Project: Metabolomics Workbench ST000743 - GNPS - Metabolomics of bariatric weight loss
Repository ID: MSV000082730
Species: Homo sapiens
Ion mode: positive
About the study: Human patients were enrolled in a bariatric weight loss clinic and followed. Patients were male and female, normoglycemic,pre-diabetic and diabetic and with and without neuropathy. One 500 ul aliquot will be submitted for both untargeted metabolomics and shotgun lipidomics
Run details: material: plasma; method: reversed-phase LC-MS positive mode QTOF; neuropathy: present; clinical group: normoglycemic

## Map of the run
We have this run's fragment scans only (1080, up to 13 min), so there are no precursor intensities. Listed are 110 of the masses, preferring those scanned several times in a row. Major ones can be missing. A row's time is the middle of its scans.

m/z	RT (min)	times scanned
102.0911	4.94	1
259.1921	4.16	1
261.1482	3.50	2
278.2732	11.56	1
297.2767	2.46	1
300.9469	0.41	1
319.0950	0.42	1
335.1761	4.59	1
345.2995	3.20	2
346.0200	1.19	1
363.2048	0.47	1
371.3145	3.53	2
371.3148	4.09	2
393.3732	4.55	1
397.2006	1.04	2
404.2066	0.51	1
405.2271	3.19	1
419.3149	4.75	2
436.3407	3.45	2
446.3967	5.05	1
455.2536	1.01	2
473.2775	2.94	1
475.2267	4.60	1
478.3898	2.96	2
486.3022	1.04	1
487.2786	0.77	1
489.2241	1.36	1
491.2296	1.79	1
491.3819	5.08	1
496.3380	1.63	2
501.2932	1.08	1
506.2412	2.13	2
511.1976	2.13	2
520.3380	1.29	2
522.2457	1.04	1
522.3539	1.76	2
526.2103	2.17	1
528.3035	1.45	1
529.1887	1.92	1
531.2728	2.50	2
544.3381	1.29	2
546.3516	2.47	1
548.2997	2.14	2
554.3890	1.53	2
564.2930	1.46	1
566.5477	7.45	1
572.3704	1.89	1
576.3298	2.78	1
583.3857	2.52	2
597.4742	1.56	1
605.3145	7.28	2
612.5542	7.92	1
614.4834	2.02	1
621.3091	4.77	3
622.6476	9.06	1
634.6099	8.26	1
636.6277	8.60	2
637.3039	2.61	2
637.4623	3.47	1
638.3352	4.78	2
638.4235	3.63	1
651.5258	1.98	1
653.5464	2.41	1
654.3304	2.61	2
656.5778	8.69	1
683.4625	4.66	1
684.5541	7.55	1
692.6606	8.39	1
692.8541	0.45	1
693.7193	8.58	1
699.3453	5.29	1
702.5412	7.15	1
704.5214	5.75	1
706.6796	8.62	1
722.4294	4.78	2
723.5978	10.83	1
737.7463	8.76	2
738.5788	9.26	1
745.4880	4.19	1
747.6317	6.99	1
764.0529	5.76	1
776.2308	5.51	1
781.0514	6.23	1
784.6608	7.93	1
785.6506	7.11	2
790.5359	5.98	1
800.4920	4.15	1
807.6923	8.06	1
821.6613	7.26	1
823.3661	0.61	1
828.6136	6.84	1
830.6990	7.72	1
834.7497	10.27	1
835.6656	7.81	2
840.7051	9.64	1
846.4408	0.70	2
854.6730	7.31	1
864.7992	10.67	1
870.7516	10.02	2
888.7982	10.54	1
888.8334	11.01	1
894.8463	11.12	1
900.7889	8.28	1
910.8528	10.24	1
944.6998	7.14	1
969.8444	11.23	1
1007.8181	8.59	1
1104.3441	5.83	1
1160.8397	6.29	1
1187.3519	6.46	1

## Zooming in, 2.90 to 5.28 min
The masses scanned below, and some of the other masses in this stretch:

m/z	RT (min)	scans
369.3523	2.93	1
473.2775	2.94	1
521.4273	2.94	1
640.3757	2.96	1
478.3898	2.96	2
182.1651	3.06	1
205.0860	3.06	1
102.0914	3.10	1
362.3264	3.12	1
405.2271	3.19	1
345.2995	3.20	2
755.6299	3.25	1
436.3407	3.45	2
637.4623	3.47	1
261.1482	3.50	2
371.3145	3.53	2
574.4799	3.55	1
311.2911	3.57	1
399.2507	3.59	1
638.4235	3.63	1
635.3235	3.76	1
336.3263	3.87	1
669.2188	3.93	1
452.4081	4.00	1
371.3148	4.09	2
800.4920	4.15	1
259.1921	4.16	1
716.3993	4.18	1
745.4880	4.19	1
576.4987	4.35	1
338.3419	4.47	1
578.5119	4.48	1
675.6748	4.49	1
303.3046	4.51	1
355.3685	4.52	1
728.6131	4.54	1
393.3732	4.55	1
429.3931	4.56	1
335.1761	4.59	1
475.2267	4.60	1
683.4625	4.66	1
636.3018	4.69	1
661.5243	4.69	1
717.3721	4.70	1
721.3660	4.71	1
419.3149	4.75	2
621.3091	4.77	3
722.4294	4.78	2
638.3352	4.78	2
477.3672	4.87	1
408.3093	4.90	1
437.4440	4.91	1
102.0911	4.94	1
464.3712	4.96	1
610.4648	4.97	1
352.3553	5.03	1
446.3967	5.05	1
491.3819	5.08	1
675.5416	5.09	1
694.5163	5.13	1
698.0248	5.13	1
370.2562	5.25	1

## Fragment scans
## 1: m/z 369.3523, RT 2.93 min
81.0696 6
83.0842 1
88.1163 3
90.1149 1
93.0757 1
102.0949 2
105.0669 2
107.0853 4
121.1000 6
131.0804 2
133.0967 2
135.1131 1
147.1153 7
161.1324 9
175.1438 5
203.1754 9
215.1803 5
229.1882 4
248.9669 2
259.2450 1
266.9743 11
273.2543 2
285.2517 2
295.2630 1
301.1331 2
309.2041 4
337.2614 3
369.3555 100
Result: By mass alone: 161.1324 C12H17+, 133.0967 C5H13N2O2+, 107.0853 C8H11+, 81.0696 C6H9+. No formula scored well. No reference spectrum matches.

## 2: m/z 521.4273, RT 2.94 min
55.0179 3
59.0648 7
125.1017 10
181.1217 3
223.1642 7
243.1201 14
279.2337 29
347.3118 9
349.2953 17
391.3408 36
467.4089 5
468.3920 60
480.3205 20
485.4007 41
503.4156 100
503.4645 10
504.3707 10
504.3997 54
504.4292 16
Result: No formula scored well. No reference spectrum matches.

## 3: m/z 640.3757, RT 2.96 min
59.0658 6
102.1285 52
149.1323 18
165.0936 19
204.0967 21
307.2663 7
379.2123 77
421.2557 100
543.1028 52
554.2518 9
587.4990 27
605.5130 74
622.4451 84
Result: By mass alone: 149.1323 C11H17+, 102.1285 C6H16N+. No formula scored well. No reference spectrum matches.

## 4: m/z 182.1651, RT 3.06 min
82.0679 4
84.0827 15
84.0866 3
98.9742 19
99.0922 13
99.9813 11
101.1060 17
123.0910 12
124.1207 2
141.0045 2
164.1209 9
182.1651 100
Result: Ion formula probably C10H20N3+. This spectrum alone may not be enough to confirm it.

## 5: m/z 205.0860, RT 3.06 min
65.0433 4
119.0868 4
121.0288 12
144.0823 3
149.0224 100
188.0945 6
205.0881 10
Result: [M+H-H2O]+ of C12H14O4; best candidate, uncertain: Monobutyl phthalate, CCCCOC(=O)c1ccccc1C(=O)O. This scan alone may not settle the call. Estimated probability 0.52.
Candidates for C12H14O4 [M+H-H2O]+, with the chance of each: Monobutyl phthalate, CCCCOC(=O)c1ccccc1C(=O)O, p=0.52; other, p=0.48
Peak assignments: 121.0288 C7H5O2+ (loss of C5H8O); 149.0224 C8H5O3+ (loss of C4H8); 205.0881 C12H13O3+ precursor

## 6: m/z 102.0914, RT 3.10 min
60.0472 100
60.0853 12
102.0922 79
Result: Ion formula probably C5H12NO+.

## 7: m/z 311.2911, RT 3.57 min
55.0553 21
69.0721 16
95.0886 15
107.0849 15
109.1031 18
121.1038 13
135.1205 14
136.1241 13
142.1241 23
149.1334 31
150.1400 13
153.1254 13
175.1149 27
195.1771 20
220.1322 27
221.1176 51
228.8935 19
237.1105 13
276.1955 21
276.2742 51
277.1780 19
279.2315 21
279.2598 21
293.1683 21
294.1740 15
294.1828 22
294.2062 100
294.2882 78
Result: By mass alone: 107.0849 C8H11+, 55.0553 C4H7+. No formula scored well. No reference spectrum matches.

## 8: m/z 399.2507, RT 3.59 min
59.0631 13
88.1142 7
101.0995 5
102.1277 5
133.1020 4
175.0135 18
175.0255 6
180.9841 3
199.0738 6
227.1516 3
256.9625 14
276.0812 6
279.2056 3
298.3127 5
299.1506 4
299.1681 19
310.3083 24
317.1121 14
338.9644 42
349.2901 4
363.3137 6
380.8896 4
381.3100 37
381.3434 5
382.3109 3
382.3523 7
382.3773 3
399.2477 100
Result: By mass alone: 133.1020 C10H13+, 102.1277 C6H16N+. No formula scored well. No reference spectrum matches.

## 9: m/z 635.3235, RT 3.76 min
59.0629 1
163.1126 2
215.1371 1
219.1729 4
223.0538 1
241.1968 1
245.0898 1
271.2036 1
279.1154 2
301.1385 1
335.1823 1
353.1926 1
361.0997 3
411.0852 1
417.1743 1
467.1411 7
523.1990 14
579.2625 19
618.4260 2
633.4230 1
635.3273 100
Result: Precursor loses C4H8 to 579.2625. By mass alone: 163.1126 C11H15O+. No formula scored well. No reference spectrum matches.

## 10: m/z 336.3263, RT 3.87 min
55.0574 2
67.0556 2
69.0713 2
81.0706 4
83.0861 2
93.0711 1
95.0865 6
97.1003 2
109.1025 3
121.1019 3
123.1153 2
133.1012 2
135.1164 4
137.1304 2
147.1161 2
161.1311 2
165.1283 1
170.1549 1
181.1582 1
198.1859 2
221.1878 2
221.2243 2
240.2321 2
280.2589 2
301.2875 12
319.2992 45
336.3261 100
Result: Composition C22H42NO+; not identified further. Estimated probability 0.99.
Peak assignments: 81.0706 C6H9+; 83.0861 C6H11+; 95.0865 C7H11+; 121.1019 C9H13+; 135.1164 C10H15+; 147.1161 C11H15+; 198.1859 C12H24NO+; 240.2321 C15H30NO+ (loss of C7H12); 301.2875 C22H37+ (loss of H2O + NH3); 319.2992 C22H39O+ (loss of NH3); 336.3261 C22H42NO+ precursor

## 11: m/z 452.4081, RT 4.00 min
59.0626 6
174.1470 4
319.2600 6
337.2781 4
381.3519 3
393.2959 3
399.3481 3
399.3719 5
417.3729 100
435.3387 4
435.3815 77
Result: Ion formula probably C28H54NO3+. Estimated probability 0.77.
Peak assignments: 417.3729 C28H49O2+ (loss of H2O + NH3); 435.3815 C28H51O3+ (loss of NH3)

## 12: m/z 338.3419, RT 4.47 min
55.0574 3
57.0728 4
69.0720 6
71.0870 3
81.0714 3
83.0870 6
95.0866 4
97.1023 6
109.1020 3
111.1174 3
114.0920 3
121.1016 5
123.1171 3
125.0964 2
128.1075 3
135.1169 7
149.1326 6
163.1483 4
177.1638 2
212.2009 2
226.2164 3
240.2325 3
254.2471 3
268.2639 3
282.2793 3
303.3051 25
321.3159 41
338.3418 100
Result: Composition C22H44NO+; not identified further. Estimated probability 1.00.
Peak assignments: 95.0866 C7H11+; 97.1023 C7H13+; 109.1020 C8H13+; 111.1174 C8H15+; 114.0920 C6H12NO+; 121.1016 C9H13+; 123.1171 C9H15+; 125.0964 C8H13O+; 128.1075 C7H14NO+; 135.1169 C10H15+; 149.1326 C11H17+; 163.1483 C12H19+; 177.1638 C13H21+; 212.2009 C13H26NO+; 226.2164 C14H28NO+; 240.2325 C15H30NO+ (loss of C7H14); 254.2471 C16H32NO+ (loss of C6H12); 268.2639 C17H34NO+ (loss of C5H10); 282.2793 C18H36NO+ (loss of C4H8); 303.3051 C22H39+ (loss of H2O + NH3); 321.3159 C22H41O+ (loss of NH3); 338.3418 C22H44NO+ precursor

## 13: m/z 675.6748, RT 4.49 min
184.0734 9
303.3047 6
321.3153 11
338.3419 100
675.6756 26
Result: Composition C44H87N2O2+; not identified further. Estimated probability 0.98.
Peak assignments: 303.3047 C22H39+; 321.3153 C22H41O+; 338.3419 C22H44NO+; 675.6756 C44H87N2O2+ precursor

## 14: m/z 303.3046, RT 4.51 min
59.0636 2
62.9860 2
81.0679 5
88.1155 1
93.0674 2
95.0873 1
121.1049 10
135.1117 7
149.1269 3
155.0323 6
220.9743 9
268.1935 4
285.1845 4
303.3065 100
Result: Composition C22H39+; not identified further. May be an in-source fragment.

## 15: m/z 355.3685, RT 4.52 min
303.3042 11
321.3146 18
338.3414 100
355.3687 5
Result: Ion formula probably C22H47N2O+. Estimated probability 0.81.
Peak assignments: 338.3414 C22H44NO+ (loss of NH3); 355.3687 C22H47N2O+ precursor

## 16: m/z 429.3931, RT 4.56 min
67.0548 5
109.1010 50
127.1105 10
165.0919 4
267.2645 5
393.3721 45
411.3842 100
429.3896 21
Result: Ion C26H53O4+, likely [M+H]+ of C26H52O4; structure open. Estimated probability 1.00.
Peak assignments: 67.0548 C5H7+; 109.1010 C8H13+; 393.3721 C26H49O2+ (loss of 2 H2O); 411.3842 C26H51O3+ (loss of H2O); 429.3896 C26H53O4+ precursor

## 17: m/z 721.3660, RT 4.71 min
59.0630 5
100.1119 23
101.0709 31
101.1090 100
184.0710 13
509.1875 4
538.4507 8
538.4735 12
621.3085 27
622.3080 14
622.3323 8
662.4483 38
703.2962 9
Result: By mass alone: 101.0709 C4H9N2O+, 100.1119 C6H14N+. No formula scored well. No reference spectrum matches.

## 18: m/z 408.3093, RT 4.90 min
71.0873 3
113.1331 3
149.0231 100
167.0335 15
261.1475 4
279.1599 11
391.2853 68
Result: Ion C24H42NO4+, likely [M+NH4]+ of C24H38O4; structure open. Estimated probability 0.87. Likely class: Benzene and substituted derivatives.
Peak assignments: 149.0231 C8H5O3+; 167.0335 C8H7O4+; 279.1599 C16H23O4+; 391.2853 C24H39O4+ (loss of NH3)

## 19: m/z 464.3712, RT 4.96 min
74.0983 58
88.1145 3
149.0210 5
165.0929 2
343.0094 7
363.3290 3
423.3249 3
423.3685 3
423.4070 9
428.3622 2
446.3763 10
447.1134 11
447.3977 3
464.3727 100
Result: Ion formula probably C28H50NO4+. This scan alone may not settle the call.

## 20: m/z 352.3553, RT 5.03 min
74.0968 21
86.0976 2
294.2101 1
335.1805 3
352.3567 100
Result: Composition C23H46NO+; not identified further. Estimated probability 0.91.
Peak assignments: 74.0968 C4H12N+; 352.3567 C23H46NO+ precursor

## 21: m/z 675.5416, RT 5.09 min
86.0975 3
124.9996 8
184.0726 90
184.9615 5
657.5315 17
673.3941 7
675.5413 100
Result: SM 32:1;O2, C37H75N2O6P, [M+H]+; sphingomyelin by its class-specific fragments. Sum composition; the individual chains are not resolved.
Peak assignments: 124.9996 C2H6O4P+; 184.0726 C5H15NO4P+; 657.5315 C37H74N2O5P+ (loss of H2O); 675.5413 C37H76N2O6P+ precursor

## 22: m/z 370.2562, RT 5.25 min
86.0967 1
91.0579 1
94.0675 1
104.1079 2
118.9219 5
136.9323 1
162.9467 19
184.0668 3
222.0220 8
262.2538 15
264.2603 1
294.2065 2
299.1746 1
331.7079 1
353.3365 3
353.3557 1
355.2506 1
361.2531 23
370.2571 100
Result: By mass alone: 104.1079 C5H14NO+, 86.0967 C5H12N+. No formula scored well. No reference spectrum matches.

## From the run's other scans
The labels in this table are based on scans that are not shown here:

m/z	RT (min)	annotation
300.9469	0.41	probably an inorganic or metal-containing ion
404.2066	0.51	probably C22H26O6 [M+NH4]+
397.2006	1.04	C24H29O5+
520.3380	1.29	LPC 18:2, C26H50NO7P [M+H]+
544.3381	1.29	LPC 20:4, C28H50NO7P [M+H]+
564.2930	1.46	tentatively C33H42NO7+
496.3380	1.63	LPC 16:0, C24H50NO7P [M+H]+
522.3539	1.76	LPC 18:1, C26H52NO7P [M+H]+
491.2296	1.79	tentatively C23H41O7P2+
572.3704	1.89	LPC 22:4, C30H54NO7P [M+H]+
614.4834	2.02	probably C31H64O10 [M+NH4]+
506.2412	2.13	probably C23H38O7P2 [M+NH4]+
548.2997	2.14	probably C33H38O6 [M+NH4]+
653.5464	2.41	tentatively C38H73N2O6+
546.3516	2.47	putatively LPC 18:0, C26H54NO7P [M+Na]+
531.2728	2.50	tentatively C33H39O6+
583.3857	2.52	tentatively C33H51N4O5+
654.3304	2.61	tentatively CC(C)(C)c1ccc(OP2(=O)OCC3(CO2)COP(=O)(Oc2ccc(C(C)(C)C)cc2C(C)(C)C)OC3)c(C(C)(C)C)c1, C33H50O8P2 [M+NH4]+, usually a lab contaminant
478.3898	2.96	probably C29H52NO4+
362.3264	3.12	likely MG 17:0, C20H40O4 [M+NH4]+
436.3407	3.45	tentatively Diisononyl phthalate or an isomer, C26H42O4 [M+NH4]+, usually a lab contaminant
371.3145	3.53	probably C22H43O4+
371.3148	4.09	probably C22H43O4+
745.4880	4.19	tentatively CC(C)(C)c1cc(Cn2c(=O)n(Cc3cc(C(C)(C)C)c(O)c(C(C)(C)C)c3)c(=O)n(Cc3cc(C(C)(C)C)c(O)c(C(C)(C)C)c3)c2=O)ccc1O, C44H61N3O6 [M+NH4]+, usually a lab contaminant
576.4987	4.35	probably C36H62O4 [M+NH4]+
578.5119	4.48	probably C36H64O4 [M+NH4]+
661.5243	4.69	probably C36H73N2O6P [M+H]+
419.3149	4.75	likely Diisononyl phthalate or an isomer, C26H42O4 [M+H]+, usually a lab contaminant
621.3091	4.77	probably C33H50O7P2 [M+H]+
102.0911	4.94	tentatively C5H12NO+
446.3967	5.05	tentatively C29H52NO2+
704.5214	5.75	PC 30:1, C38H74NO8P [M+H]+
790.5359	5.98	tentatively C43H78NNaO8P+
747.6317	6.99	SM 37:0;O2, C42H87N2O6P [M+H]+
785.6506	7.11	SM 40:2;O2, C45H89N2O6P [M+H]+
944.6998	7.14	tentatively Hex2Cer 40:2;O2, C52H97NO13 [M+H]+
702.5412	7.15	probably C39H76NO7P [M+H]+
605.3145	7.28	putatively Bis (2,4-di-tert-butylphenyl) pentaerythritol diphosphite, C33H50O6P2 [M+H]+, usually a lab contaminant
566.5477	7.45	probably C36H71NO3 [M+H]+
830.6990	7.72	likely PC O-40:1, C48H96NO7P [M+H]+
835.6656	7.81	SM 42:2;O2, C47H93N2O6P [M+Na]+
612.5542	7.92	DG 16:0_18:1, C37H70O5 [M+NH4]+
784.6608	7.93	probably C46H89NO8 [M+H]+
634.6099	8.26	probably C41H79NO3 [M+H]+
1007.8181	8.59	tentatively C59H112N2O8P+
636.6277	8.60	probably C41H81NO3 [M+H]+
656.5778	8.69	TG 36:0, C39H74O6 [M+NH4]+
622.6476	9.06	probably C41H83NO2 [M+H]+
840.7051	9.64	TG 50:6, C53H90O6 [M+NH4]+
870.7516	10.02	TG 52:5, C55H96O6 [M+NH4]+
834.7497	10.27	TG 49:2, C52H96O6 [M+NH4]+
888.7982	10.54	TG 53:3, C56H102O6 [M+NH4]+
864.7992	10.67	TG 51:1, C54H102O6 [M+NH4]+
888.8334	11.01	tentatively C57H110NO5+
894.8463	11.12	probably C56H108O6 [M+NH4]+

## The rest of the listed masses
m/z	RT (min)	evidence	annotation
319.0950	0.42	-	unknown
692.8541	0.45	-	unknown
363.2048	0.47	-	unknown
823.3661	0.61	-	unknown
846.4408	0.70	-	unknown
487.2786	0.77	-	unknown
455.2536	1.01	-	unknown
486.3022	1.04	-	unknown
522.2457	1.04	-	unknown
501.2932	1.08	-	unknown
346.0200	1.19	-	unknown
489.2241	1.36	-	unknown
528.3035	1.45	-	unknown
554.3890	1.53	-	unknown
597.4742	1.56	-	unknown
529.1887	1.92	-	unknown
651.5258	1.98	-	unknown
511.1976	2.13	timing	probably [M+Na]+ of the molecule that gives 506.2412 (C23H38O7P2)
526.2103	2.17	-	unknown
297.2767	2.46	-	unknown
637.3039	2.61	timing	probably [M+H]+ of the molecule that gives 654.3304 (C33H50O8P2), usually a lab contaminant
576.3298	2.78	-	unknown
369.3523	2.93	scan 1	unknown
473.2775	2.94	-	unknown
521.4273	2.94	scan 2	unknown
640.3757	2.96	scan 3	unknown
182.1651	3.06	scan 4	tentatively C10H20N3+
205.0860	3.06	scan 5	tentatively Monobutyl phthalate, C12H14O4 [M+H-H2O]+, usually a lab contaminant
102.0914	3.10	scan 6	tentatively C5H12NO+
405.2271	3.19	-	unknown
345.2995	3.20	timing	probably [M+H]+ of the molecule that gives 362.3264 (likely MG 17:0)
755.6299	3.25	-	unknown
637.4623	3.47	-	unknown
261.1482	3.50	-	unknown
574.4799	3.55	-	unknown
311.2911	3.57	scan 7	unknown
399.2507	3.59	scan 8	unknown
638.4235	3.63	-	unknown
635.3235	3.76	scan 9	unknown
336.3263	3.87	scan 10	C22H42NO+
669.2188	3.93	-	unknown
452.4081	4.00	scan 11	tentatively C28H54NO3+
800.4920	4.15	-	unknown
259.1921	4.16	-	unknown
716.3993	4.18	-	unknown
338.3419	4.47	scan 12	C22H44NO+
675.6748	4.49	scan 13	C44H87N2O2+
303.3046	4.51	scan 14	probably C22H39+
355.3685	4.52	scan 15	tentatively C22H47N2O+
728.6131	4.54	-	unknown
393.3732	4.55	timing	probably [M+H-2H2O]+ of the molecule that gives 429.3931 (C26H52O4)
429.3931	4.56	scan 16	probably C26H52O4 [M+H]+
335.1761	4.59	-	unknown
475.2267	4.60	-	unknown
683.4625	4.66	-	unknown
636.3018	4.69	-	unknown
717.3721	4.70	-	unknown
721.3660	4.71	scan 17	unknown
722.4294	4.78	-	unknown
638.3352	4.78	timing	probably [M+NH4]+ of the molecule that gives 621.3091 (C33H50O7P2)
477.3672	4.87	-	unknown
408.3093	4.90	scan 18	probably C24H38O4 [M+NH4]+
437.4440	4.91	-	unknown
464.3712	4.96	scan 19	tentatively C28H50NO4+
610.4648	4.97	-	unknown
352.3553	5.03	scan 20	C23H46NO+
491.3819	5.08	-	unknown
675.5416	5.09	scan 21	SM 32:1;O2, C37H75N2O6P [M+H]+
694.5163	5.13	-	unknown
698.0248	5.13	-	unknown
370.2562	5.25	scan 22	unknown
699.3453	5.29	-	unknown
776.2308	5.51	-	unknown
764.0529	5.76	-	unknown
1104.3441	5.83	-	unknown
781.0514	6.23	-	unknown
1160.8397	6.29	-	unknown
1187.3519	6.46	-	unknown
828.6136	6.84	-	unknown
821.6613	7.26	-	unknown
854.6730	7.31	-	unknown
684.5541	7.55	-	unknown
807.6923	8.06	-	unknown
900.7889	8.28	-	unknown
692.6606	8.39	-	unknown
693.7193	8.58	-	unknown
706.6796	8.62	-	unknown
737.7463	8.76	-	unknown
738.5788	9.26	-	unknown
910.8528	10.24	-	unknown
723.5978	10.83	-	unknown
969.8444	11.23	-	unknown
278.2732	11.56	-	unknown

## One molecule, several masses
- At 2.13 min, 2 masses probably come from one molecule, C23H38O7P2: 506.2412 [M+NH4]+ and 511.1976 [M+Na]+.
- At 2.61 min, 2 masses probably come from one molecule, tentatively CC(C)(C)c1ccc(OP2(=O)OCC3(CO2)COP(=O)(Oc2ccc(C(C)(C)C)cc2C(C)(C)C)OC3)c(C(C)(C)C)c1 (C33H50O8P2), usually a lab contaminant: 654.3304 [M+NH4]+ and 637.3039 [M+H]+.
- At 3.12 min, 2 masses probably come from one molecule, likely MG 17:0 (C20H40O4): 362.3264 [M+NH4]+ and 345.2995 [M+H]+.
- At 4.56 min, 2 masses probably come from one molecule, C26H52O4: 429.3931 [M+H]+ and 393.3732 [M+H-2H2O]+.
- At 4.77 min, 2 masses probably come from one molecule, C33H50O7P2: 621.3091 [M+H]+ and 638.3352 [M+NH4]+.